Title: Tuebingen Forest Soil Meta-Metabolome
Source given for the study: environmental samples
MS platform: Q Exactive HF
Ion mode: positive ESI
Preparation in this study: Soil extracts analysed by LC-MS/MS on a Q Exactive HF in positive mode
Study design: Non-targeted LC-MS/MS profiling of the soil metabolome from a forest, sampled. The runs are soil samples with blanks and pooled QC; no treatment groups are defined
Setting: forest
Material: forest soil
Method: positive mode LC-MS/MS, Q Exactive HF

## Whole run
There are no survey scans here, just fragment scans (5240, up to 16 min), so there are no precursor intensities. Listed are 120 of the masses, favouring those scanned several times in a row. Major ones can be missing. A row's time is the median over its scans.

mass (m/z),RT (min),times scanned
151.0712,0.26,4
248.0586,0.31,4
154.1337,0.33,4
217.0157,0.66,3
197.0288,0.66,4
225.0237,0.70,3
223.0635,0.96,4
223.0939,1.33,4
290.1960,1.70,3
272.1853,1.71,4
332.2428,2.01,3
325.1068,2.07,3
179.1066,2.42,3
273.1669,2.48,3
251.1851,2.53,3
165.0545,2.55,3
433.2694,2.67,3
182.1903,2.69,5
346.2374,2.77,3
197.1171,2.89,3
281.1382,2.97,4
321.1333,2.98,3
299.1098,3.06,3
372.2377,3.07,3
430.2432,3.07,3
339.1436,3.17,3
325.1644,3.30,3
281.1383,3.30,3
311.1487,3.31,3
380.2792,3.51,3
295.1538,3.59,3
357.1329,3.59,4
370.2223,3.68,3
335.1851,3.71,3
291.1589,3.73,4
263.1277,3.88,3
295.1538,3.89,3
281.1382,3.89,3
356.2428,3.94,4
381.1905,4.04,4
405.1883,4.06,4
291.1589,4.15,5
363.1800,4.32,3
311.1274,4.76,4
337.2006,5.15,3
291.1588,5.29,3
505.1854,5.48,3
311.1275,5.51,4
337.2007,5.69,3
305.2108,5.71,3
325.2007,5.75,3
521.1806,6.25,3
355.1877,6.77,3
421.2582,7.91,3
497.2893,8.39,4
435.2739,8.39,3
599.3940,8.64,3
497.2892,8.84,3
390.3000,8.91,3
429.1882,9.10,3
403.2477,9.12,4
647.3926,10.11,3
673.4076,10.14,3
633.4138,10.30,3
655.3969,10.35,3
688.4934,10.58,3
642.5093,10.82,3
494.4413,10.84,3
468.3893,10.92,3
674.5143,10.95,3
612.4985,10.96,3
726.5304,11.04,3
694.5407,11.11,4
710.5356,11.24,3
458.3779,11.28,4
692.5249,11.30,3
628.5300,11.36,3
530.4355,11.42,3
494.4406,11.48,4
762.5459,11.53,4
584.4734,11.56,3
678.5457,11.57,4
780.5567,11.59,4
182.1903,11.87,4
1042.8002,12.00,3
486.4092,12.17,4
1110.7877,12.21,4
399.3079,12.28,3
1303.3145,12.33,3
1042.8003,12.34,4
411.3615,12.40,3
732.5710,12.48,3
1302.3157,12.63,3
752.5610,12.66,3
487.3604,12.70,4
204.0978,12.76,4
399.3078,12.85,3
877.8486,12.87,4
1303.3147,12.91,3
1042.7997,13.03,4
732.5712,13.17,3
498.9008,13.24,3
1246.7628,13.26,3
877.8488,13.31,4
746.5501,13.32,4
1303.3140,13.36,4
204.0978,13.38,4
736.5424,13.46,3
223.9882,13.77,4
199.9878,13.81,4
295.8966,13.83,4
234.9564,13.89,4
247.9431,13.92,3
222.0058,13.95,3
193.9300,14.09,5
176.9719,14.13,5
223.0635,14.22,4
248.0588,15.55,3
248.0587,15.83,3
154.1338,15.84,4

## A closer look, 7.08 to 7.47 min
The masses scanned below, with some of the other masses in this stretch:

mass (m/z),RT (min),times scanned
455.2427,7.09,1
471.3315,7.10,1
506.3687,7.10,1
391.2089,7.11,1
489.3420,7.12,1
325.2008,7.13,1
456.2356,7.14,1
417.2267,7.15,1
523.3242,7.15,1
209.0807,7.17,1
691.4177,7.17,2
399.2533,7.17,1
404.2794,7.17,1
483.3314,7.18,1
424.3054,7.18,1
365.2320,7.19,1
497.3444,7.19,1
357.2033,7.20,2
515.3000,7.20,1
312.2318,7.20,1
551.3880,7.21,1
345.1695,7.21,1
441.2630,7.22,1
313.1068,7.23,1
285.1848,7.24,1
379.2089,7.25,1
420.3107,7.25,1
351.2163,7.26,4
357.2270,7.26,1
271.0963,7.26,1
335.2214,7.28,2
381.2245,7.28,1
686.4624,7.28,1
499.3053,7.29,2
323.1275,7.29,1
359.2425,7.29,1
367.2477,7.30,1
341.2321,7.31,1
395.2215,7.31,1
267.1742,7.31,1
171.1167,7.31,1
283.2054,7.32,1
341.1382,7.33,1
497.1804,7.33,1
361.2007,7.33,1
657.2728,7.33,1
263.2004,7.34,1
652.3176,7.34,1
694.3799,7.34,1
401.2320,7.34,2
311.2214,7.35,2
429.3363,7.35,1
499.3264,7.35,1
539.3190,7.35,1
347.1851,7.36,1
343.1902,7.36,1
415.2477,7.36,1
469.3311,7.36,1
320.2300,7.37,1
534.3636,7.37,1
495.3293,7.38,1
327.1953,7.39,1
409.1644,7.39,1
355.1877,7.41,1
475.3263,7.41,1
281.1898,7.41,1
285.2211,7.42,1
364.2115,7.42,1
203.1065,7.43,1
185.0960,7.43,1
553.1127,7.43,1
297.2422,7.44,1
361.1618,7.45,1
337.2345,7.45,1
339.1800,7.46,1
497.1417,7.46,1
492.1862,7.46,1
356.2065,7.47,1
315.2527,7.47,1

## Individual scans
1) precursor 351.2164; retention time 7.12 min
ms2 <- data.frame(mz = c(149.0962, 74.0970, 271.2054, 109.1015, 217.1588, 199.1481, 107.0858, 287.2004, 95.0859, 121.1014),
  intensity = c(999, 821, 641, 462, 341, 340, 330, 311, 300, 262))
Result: C20H31O5+; most likely C20H30O5 as [M+H]+. No structure assigned. Confidence 0.95.
Assigned peaks: 287.2004 C19H27O2+ (loss of CH2O2 + H2O); 271.2054 C19H27O+ (loss of CH4O4); 217.1588 C15H21O+; 199.1481 C15H19+; 109.1015 C8H13+; 107.0858 C8H11+; 95.0859 C7H11+

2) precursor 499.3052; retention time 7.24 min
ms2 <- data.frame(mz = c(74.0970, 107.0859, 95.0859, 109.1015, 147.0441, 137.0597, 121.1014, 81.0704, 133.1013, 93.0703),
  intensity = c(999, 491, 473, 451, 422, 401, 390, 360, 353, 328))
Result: Tentative composition C30H43O6+. Confidence 0.82.
Assigned peaks: 147.0441 C9H7O2+; 137.0597 C8H9O2+; 109.1015 C8H13+; 107.0859 C8H11+; 95.0859 C7H11+; 93.0703 C7H9+; 81.0704 C6H9+

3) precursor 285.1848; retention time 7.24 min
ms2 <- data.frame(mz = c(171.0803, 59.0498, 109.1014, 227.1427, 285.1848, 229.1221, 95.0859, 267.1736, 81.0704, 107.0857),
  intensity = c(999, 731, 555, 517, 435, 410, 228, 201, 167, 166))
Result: Composition C19H25O2+; not identified further. Confidence 1.00.
Assigned peaks: 285.1848 C19H25O2+ (precursor); 229.1221 C15H17O2+ (loss of C4H8); 227.1427 C16H19O+ (loss of C3H6O); 171.0803 C12H11O+; 109.1014 C8H13+; 107.0857 C8H11+; 95.0859 C7H11+; 81.0704 C6H9+; 59.0498 C3H7O+

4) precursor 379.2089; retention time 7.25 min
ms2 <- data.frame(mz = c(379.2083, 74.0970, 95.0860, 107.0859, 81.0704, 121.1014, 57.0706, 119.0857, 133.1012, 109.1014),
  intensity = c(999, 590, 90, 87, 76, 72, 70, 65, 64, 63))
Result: Tentative composition C19H32NaO6+. This ion alone may not settle the call.

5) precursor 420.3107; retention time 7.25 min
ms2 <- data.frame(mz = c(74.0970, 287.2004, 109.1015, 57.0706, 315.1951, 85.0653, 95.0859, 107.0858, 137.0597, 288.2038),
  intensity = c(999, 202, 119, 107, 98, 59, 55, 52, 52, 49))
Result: Composition C25H42NO4+; not identified further. Confidence 0.99.
Assigned peaks: 287.2004 C19H27O2+; 137.0597 C8H9O2+; 109.1015 C8H13+; 107.0858 C8H11+; 95.0859 C7H11+; 85.0653 C5H9O+; 57.0706 C4H9+

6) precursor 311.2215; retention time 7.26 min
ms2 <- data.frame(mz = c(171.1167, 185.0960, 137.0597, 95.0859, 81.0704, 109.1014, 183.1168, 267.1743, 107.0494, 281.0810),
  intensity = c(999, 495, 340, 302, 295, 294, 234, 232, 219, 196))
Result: Composition C18H31O4+; not identified further. Confidence 0.97.
Assigned peaks: 137.0597 C8H9O2+; 109.1014 C8H13+; 107.0494 C7H7O+; 95.0859 C7H11+; 81.0704 C6H9+

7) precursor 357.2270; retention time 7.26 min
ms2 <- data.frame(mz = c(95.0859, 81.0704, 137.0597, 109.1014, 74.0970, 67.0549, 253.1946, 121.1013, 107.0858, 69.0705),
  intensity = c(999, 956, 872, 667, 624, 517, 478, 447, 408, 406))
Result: Tentative composition C19H33O6+. Confidence 0.84.
Assigned peaks: 137.0597 C8H9O2+; 109.1014 C8H13+; 107.0858 C8H11+; 95.0859 C7H11+; 81.0704 C6H9+; 69.0705 C5H9+; 67.0549 C5H7+

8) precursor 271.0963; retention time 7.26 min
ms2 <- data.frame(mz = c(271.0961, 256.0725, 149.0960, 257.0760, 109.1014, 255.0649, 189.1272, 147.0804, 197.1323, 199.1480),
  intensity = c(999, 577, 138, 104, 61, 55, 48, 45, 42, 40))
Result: C16H15O4+; most likely C16H14O4 as [M+H]+. No structure assigned. Confidence 0.98.
Assigned peaks: 271.0961 C16H15O4+ (precursor); 256.0725 C15H12O4+•; 255.0649 C15H11O4+ (loss of CH4)

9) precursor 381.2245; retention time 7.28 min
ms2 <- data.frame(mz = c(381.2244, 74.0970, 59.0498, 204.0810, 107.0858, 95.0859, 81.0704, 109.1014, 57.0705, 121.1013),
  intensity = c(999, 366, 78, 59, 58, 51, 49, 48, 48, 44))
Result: C19H34NaO6+; most likely C19H34O6 as [M+Na]+. No structure assigned. This ion alone may not settle the call. Confidence 0.71.
Assigned peaks: 381.2244 C19H34NaO6+ (precursor); 109.1014 C8H13+; 107.0858 C8H11+; 95.0859 C7H11+; 81.0704 C6H9+; 59.0498 C3H7O+; 57.0705 C4H9+

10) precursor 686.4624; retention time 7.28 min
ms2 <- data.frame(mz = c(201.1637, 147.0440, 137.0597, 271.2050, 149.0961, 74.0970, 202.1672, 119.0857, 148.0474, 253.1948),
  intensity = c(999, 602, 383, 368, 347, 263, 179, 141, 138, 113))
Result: Tentative composition C40H64NO8+. A better scan would help confirm this. Confidence 0.83.
Assigned peaks: 271.2050 C19H27O+; 253.1948 C19H25+; 201.1637 C15H21+; 147.0440 C9H7O2+; 137.0597 C8H9O2+; 119.0857 C9H11+; 74.0970 C4H12N+

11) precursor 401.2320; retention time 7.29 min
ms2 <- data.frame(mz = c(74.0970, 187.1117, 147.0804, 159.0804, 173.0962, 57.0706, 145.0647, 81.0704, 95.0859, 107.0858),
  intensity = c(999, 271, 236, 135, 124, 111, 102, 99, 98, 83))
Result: Composition C24H33O5+; not identified further. Some main peaks are unassigned, so the spectrum may be mixed.

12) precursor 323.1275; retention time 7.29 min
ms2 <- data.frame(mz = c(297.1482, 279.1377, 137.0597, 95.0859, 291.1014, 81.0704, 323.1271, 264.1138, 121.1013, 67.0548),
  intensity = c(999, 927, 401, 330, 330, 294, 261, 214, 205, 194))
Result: Tentative composition C20H19O4+. Confidence 0.87.
Assigned peaks: 323.1271 C20H19O4+ (precursor); 291.1014 C19H15O3+ (loss of CH4O); 279.1377 C19H19O2+ (loss of CO2); 264.1138 C18H16O2+•; 137.0597 C8H9O2+; 95.0859 C7H11+; 81.0704 C6H9+; 67.0548 C5H7+

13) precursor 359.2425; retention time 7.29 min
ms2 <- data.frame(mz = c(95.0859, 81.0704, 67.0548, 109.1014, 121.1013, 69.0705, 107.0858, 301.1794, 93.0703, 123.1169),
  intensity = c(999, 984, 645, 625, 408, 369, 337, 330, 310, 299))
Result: Comes out with scan 9, and the two masses fit one molecule, C19H34O6, as [M+Na]+ there and [M+H]+ here. That would make the ion C19H35O6+.
Assigned peaks: 123.1169 C9H15+; 109.1014 C8H13+; 107.0858 C8H11+; 95.0859 C7H11+; 93.0703 C7H9+; 81.0704 C6H9+; 69.0705 C5H9+; 67.0548 C5H7+

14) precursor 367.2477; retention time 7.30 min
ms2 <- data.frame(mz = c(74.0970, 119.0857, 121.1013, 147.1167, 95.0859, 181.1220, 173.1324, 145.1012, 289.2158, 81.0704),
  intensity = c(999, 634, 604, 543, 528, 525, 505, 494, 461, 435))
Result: Tentative composition C21H35O5+. Confidence 0.88.
Assigned peaks: 289.2158 C19H29O2+ (loss of C2H6O3); 181.1220 C11H17O2+; 119.0857 C9H11+; 95.0859 C7H11+; 81.0704 C6H9+
Candidates for C21H34O5 [M+H]+, with the chance of each: CC12CCC(O)CC1CCC1C2C(O)CC2(C)C1CCC2(O)C(=O)CO (10%); Cortolone, CC12CCC(O)CC1CCC1C2C(=O)CC2(C)C1CCC2(O)C(O)CO (4%); none of these (86%)

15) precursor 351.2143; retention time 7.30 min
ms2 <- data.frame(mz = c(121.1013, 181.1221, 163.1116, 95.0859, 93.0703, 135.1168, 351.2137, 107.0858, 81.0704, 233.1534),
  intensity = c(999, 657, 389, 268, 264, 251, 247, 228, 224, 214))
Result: By mass alone: 107.0858 C8H11+, 95.0859 C7H11+, 93.0703 C7H9+, 81.0704 C6H9+.

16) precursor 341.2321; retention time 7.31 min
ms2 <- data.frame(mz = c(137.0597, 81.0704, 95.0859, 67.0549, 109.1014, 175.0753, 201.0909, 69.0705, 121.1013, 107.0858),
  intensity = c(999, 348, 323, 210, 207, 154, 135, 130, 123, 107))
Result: Comes out with scan 9, and the two masses fit one molecule, C19H34O6, as [M+Na]+ there and [M+H-H2O]+ here. That would make the ion C19H33O5+.
Assigned peaks: 175.0753 C11H11O2+; 137.0597 C8H9O2+; 109.1014 C8H13+; 107.0858 C8H11+; 95.0859 C7H11+; 81.0704 C6H9+; 69.0705 C5H9+; 67.0549 C5H7+

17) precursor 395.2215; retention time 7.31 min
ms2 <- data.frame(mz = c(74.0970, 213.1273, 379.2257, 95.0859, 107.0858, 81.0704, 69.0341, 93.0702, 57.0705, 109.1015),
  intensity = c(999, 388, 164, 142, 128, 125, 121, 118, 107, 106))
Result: By mass alone: 109.1015 C8H13+, 107.0858 C8H11+, 95.0859 C7H11+, 93.0702 C7H9+, 81.0704 C6H9+.

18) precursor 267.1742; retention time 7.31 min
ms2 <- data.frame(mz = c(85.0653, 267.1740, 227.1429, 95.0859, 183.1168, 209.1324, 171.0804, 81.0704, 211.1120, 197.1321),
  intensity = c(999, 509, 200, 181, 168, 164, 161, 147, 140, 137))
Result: Composition C19H23O+; not identified further. Confidence 0.99.
Assigned peaks: 267.1740 C19H23O+ (precursor); 227.1429 C16H19O+ (loss of C3H4); 211.1120 C15H15O+ (loss of C4H8); 209.1324 C16H17+ (loss of C3H6O); 197.1321 C15H17+ (loss of C4H6O); 183.1168 C14H15+ (loss of C5H8O); 171.0804 C12H11O+ (loss of C7H12); 95.0859 C7H11+; 85.0653 C5H9O+; 81.0704 C6H9+

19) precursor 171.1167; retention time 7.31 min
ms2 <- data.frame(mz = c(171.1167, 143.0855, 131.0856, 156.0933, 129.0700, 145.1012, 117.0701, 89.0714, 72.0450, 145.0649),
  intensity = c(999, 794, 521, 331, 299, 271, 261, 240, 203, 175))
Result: Composition C13H15+; not identified further. Confidence 0.98.
Assigned peaks: 156.0933 C12H12+•; 143.0855 C11H11+ (loss of C2H4); 129.0700 C10H9+ (loss of C3H6); 117.0701 C9H9+ (loss of C4H6)

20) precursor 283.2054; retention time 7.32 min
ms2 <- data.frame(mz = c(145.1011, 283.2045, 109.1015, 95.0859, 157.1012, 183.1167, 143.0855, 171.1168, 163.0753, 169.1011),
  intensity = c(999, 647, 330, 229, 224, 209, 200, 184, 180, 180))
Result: Composition C20H27O+; not identified further. Confidence 1.00.
Assigned peaks: 283.2045 C20H27O+ (precursor); 183.1167 C14H15+; 169.1011 C13H13+; 143.0855 C11H11+; 109.1015 C8H13+; 95.0859 C7H11+

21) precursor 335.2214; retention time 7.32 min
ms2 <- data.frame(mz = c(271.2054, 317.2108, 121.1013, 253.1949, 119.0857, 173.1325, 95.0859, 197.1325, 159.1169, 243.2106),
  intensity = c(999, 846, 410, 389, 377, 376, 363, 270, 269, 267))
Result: C20H31O4+; most likely C20H30O4 as [M+H]+. No structure assigned. Confidence 0.89.
Assigned peaks: 317.2108 C20H29O3+ (loss of H2O); 271.2054 C19H27O+ (loss of CH2O2 + H2O); 253.1949 C19H25+; 243.2106 C18H27+ (loss of C2H4O4); 119.0857 C9H11+; 95.0859 C7H11+
Candidates for C20H30O4 [M+H]+, with the chance of each: C=CC1(C)CC(O)C2(CCC3C(C)(C(=O)O)CCCC3(C)C2=O)C1 (23%); CC1(C(=O)O)CCCC2(C)C3CCC4CC3(CCC12)CC4C(=O)O (9%); Agathic acid, C=C1CCC2C(C)(C(=O)O)CCCC2(C)C1CCC(C)=CC(=O)O (7%); none of these (61%)

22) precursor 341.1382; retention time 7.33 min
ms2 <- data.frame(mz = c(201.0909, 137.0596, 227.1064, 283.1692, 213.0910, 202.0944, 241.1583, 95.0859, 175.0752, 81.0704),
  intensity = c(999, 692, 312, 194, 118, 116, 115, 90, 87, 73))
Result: Composition C20H21O5+; not identified further. Confidence 0.98.
Assigned peaks: 241.1583 C17H21O+ (loss of C3O4); 227.1064 C15H15O2+; 213.0910 C14H13O2+; 201.0909 C13H13O2+; 175.0752 C11H11O2+; 137.0596 C8H9O2+; 95.0859 C7H11+; 81.0704 C6H9+

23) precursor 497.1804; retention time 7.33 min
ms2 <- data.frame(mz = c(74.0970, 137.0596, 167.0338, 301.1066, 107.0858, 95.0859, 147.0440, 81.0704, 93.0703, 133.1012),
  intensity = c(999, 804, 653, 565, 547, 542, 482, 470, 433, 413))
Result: By mass alone: 167.0338 C8H7O4+, 107.0858 C8H11+, 95.0859 C7H11+, 93.0703 C7H9+, 81.0704 C6H9+.

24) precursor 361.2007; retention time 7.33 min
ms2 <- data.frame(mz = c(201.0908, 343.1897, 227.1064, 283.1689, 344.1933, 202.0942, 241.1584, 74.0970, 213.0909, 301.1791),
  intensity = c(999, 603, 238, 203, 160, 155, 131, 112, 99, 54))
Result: C21H29O5+; most likely C21H28O5 as [M+H]+. No structure assigned. Confidence 0.98.
Assigned peaks: 343.1897 C21H27O4+ (loss of H2O); 301.1791 C19H25O3+ (loss of C2H4O2); 283.1689 C19H23O2+ (loss of C2H6O3); 241.1584 C17H21O+; 227.1064 C15H15O2+; 213.0909 C14H13O2+; 201.0908 C13H13O2+
Candidates for C21H28O5 [M+H]+, with the chance of each: COC(=O)C1(C)CCCC2(C)c3ccc(C(C)(C)OO)cc3C(=O)CC12 (7%); COC(=O)C1(C)CCCC2(C)c3cc(OC)cc(CCO)c3C(=O)CC12 (5%); none of these (88%)

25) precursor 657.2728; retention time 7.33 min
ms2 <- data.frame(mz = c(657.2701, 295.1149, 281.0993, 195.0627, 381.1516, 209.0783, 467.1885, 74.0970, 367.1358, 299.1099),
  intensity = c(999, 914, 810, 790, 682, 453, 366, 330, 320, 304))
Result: C29H46NaO15+; most likely C29H46O15 as [M+Na]+. No structure assigned. Confidence 0.96.
Assigned peaks: 657.2701 C29H46NaO15+ (precursor); 467.1885 C21H32NaO10+; 381.1516 C17H26NaO8+; 367.1358 C16H24NaO8+; 299.1099 C12H20NaO7+; 295.1149 C13H20NaO6+; 281.0993 C12H18NaO6+; 209.0783 C9H14NaO4+; 195.0627 C8H12NaO4+

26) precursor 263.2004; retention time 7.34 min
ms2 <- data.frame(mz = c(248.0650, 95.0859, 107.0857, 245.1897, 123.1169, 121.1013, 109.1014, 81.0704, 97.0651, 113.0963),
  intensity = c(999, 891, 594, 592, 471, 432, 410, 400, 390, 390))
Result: Composition C17H27O2+; not identified further. Confidence 1.00.
Assigned peaks: 245.1897 C17H25O+ (loss of H2O); 123.1169 C9H15+; 113.0963 C7H13O+; 109.1014 C8H13+; 107.0857 C8H11+; 97.0651 C6H9O+; 95.0859 C7H11+; 81.0704 C6H9+

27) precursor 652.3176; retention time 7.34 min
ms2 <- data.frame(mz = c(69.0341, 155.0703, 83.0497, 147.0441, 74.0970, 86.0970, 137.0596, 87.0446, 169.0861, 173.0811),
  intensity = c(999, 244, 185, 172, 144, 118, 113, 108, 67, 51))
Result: Elutes with scan 25, and together they fit one molecule, C29H46O15, as [M+Na]+ there and [M+NH4]+ here. The ion is then C29H50NO15+.
Assigned peaks: 173.0811 C8H13O4+; 169.0861 C9H13O3+; 155.0703 C8H11O3+; 147.0441 C9H7O2+; 137.0596 C8H9O2+; 87.0446 C4H7O2+; 83.0497 C5H7O+; 69.0341 C4H5O+

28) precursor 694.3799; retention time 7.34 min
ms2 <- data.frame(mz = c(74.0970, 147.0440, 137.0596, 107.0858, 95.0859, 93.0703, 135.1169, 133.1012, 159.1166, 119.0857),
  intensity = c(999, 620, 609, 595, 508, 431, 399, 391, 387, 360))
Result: Candidate ion formulas, none certain: C36H56NO12+ 0.57. If C36H56NO12+: assigned product ions: 147.0440 C9H7O2+, 137.0596 C8H9O2+, 119.0857 C9H11+, 107.0858 C8H11+, 95.0859 C7H11+, 93.0703 C7H9+.

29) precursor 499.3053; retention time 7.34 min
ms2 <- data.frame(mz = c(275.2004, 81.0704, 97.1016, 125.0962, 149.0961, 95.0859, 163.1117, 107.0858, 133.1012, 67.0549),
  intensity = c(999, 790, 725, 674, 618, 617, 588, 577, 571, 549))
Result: Tentative composition C30H43O6+. Confidence 0.71.
Assigned peaks: 275.2004 C18H27O2+; 163.1117 C11H15O+; 125.0962 C8H13O+; 107.0858 C8H11+; 97.1016 C7H13+; 95.0859 C7H11+; 81.0704 C6H9+; 67.0549 C5H7+

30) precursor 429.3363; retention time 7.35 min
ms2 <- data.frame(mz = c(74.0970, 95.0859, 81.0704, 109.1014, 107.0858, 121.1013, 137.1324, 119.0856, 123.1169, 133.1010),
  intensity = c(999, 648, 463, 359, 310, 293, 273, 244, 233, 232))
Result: C28H45O3+; most likely C28H44O3 as [M+H]+. No structure assigned. Confidence 0.95.
Assigned peaks: 137.1324 C10H17+; 123.1169 C9H15+; 119.0856 C9H11+; 109.1014 C8H13+; 107.0858 C8H11+; 95.0859 C7H11+; 81.0704 C6H9+
Candidates for C28H44O3 [M+H]+, with the chance of each: Ergosterol peroxide, CC(C)C(C)C=CC(C)C1CCC2C1(C)CCC1C23C=CC2(CC(O)CCC12C)OO3 (27%); 1alpha,25-dihydroxyvitamin D2, C=C1C(=CC=C2CCCC3(C)C2CCC3C(C)C=CC(C)C(C)(C)O)CC(O)CC1O (11%); CCC1=CC=CCC(C)C(C)=CC(CC)C(O)C(C)=CC(C)=CCC(C(C)C)OC1=O (6%); C=C1C(=CC=C2CCCC3(C)C2CCC3C(C)CCCC(C)(C)O)CC(O)C(=C)C1O (5%); CC=C(C)C(O)C(C)=CC(C)C=C(C)C=C(C)C=C(C)CC(C)C(=O)C(C)C(=O)CC (3%); none of these (48%)

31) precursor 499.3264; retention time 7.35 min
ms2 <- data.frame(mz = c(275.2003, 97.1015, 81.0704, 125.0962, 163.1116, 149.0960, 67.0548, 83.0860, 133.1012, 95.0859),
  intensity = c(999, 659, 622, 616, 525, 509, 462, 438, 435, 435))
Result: By mass alone: 163.1116 C11H15O+, 125.0962 C8H13O+, 97.1015 C7H13+, 95.0859 C7H11+, 83.0860 C6H11+, 81.0704 C6H9+.

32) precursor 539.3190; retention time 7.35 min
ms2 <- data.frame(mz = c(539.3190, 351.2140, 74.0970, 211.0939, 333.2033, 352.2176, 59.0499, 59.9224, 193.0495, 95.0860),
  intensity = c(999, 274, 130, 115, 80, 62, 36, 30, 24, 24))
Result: By mass alone: 95.0860 C7H11+.

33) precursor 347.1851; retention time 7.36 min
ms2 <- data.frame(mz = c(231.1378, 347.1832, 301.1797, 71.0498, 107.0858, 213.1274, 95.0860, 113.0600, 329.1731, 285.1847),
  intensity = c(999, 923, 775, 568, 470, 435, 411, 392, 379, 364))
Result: Mass differences fit CH2O2 to 301.1797. By mass alone: 113.0600 C6H9O2+, 107.0858 C8H11+, 95.0860 C7H11+.

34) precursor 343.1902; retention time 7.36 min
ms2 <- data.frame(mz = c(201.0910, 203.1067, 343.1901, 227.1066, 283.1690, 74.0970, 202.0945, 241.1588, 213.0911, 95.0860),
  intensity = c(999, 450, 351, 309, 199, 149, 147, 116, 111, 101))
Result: Elutes with scan 24, and the two masses fit one molecule, C21H28O5, as [M+H]+ there and [M+H-H2O]+ here. That would make the ion C21H27O4+.
Assigned peaks: 343.1901 C21H27O4+ (precursor); 283.1690 C19H23O2+ (loss of C2H4O2); 241.1588 C17H21O+; 227.1066 C15H15O2+; 213.0911 C14H13O2+; 203.1067 C13H15O2+; 201.0910 C13H13O2+; 95.0860 C7H11+

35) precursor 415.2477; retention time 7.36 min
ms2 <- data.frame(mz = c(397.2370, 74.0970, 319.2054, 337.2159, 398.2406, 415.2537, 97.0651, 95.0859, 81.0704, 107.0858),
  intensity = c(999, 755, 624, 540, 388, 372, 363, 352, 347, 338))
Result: C25H35O5+; most likely C25H34O5 as [M+H]+. No structure assigned. Confidence 0.94.
Assigned peaks: 397.2370 C25H33O4+ (loss of H2O); 337.2159 C23H29O2+ (loss of C2H6O3); 319.2054 C23H27O+; 107.0858 C8H11+; 97.0651 C6H9O+; 95.0859 C7H11+; 81.0704 C6H9+

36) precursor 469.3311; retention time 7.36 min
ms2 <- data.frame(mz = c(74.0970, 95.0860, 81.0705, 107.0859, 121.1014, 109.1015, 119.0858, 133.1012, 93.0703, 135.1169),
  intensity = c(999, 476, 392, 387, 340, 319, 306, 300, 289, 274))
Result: Composition C30H45O4+; not identified further. Confidence 1.00. Class: Prenol lipids.
Assigned peaks: 119.0858 C9H11+; 109.1015 C8H13+; 107.0859 C8H11+; 95.0860 C7H11+; 93.0703 C7H9+; 81.0705 C6H9+

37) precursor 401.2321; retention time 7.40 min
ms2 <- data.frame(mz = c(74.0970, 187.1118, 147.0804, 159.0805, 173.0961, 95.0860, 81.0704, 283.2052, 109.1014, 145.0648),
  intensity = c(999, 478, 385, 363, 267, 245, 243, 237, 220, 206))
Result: Composition C24H33O5+; not identified further. Confidence 1.00.
Assigned peaks: 283.2052 C20H27O+; 187.1118 C13H15O+; 173.0961 C12H13O+; 159.0805 C11H11O+; 145.0648 C10H9O+; 109.1014 C8H13+; 95.0860 C7H11+; 81.0704 C6H9+

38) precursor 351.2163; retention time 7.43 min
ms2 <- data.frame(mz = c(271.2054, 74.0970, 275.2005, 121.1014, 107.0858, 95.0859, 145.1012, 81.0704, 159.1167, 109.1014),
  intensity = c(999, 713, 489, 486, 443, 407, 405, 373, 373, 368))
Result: C20H31O5+; most likely C20H30O5 as [M+H]+. No structure assigned. Confidence 0.79.
Assigned peaks: 275.2005 C18H27O2+ (loss of C2H4O3); 271.2054 C19H27O+ (loss of CH4O4); 109.1014 C8H13+; 107.0858 C8H11+; 95.0859 C7H11+; 81.0704 C6H9+

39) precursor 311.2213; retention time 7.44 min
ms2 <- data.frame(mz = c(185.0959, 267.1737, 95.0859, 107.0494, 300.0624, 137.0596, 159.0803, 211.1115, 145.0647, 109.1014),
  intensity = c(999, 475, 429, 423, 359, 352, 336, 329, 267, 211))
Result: Tentative composition C18H31O4+. Confidence 0.77.
Assigned peaks: 159.0803 C11H11O+; 145.0647 C10H9O+; 137.0596 C8H9O2+; 109.1014 C8H13+; 107.0494 C7H7O+; 95.0859 C7H11+

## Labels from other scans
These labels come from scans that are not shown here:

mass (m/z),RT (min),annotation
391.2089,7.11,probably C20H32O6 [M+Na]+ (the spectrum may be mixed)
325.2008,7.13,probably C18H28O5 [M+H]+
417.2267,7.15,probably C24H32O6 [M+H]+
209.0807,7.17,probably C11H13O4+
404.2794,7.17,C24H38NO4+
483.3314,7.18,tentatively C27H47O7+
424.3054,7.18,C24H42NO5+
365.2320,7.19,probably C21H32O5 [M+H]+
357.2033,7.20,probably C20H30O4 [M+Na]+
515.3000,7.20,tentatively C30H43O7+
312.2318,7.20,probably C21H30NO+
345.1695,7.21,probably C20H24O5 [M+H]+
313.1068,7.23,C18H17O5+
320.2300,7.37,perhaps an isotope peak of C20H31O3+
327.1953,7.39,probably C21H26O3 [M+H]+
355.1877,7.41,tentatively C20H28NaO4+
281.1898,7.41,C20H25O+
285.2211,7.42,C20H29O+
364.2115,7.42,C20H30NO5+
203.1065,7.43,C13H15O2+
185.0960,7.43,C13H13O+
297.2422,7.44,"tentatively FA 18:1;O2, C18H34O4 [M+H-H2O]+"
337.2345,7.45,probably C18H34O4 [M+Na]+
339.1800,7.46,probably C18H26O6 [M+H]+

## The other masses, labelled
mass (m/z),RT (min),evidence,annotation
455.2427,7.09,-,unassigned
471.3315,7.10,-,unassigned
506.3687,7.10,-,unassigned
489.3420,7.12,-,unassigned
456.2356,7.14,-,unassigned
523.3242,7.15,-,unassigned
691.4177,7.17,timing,probably [2M+Na]+ of the molecule that gives 357.2033 (C20H30O4)
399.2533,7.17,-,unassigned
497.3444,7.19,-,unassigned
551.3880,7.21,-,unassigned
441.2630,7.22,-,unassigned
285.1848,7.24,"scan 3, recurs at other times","C19H25O2+ (perhaps background, or a peak's tail)"
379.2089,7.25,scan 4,tentatively C19H32NaO6+
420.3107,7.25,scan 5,C25H42NO4+
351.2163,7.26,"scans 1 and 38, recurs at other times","probably C20H30O5 [M+H]+ (perhaps background, or a peak's tail)"
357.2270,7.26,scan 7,tentatively C19H33O6+
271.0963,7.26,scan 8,probably C16H14O4 [M+H]+
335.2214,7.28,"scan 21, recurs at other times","probably C20H30O4 [M+H]+ (perhaps background, or a peak's tail)"
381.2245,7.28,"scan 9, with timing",probably [M+Na]+ of the molecule that gives 359.2425 (C19H34O6)
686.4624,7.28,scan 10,tentatively C40H64NO8+
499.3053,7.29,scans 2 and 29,tentatively C30H43O6+
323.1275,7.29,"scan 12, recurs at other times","tentatively C20H19O4+ (perhaps background, or a peak's tail)"
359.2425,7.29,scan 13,probably C19H34O6 [M+H]+
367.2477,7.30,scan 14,tentatively C21H35O5+
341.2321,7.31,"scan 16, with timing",probably [M+H-H2O]+ of the molecule that gives 359.2425 (C19H34O6)
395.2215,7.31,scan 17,unassigned
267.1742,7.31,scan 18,C19H23O+
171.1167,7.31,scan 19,C13H15+
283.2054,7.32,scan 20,C20H27O+
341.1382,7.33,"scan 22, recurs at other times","C20H21O5+ (perhaps background, or a peak's tail)"
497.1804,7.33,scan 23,unassigned
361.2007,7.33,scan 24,probably C21H28O5 [M+H]+
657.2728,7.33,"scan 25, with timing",probably [M+Na]+ of the molecule that gives 652.3176 (C29H46O15)
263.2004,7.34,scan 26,C17H27O2+
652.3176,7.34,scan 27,probably C29H46O15 [M+NH4]+
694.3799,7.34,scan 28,unassigned
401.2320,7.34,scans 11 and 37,probably C24H33O5+ (the spectrum may be mixed)
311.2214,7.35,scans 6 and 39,C18H31O4+
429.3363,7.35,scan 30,probably C28H44O3 [M+H]+
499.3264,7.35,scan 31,unassigned
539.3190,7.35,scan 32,unassigned
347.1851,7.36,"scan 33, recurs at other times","unassigned (perhaps background, or a peak's tail)"
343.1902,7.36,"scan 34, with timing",probably [M+H-H2O]+ of the molecule that gives 361.2007 (C21H28O5)
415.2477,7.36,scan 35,probably C25H34O5 [M+H]+
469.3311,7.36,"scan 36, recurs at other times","C30H45O4+ (perhaps background, or a peak's tail)"
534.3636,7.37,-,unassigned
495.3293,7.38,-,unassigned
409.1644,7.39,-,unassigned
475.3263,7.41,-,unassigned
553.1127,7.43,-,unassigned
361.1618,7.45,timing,probably [M+Na]+ of the molecule that gives 339.1800 (C18H26O6)
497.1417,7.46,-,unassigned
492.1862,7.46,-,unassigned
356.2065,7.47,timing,probably [M+NH4]+ of the molecule that gives 339.1800 (C18H26O6)
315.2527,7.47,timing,probably [M+H]+ of the molecule that gives 297.2422 (tentatively FA 18:1;O2)

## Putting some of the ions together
- At 7.20 min, 2 masses probably come from one molecule, C20H30O4: 357.2033 [M+Na]+ and 691.4177 [2M+Na]+.
- At 7.29 min, 3 masses probably come from one molecule, C19H34O6: 359.2425 [M+H]+, 381.2245 [M+Na]+ and 341.2321 [M+H-H2O]+.
- At 7.33 min, 2 masses probably come from one molecule, C21H28O5: 361.2007 [M+H]+ and 343.1902 [M+H-H2O]+.
- At 7.34 min, 2 masses probably come from one molecule, C29H46O15: 652.3176 [M+NH4]+ and 657.2728 [M+Na]+.
- At 7.44 min, 2 masses probably come from one molecule, tentatively FA 18:1;O2 (C18H34O4): 297.2422 [M+H-H2O]+ and 315.2527 [M+H]+.
- At 7.46 min, 3 masses probably come from one molecule, C18H26O6: 339.1800 [M+H]+, 361.1618 [M+Na]+ and 356.2065 [M+NH4]+.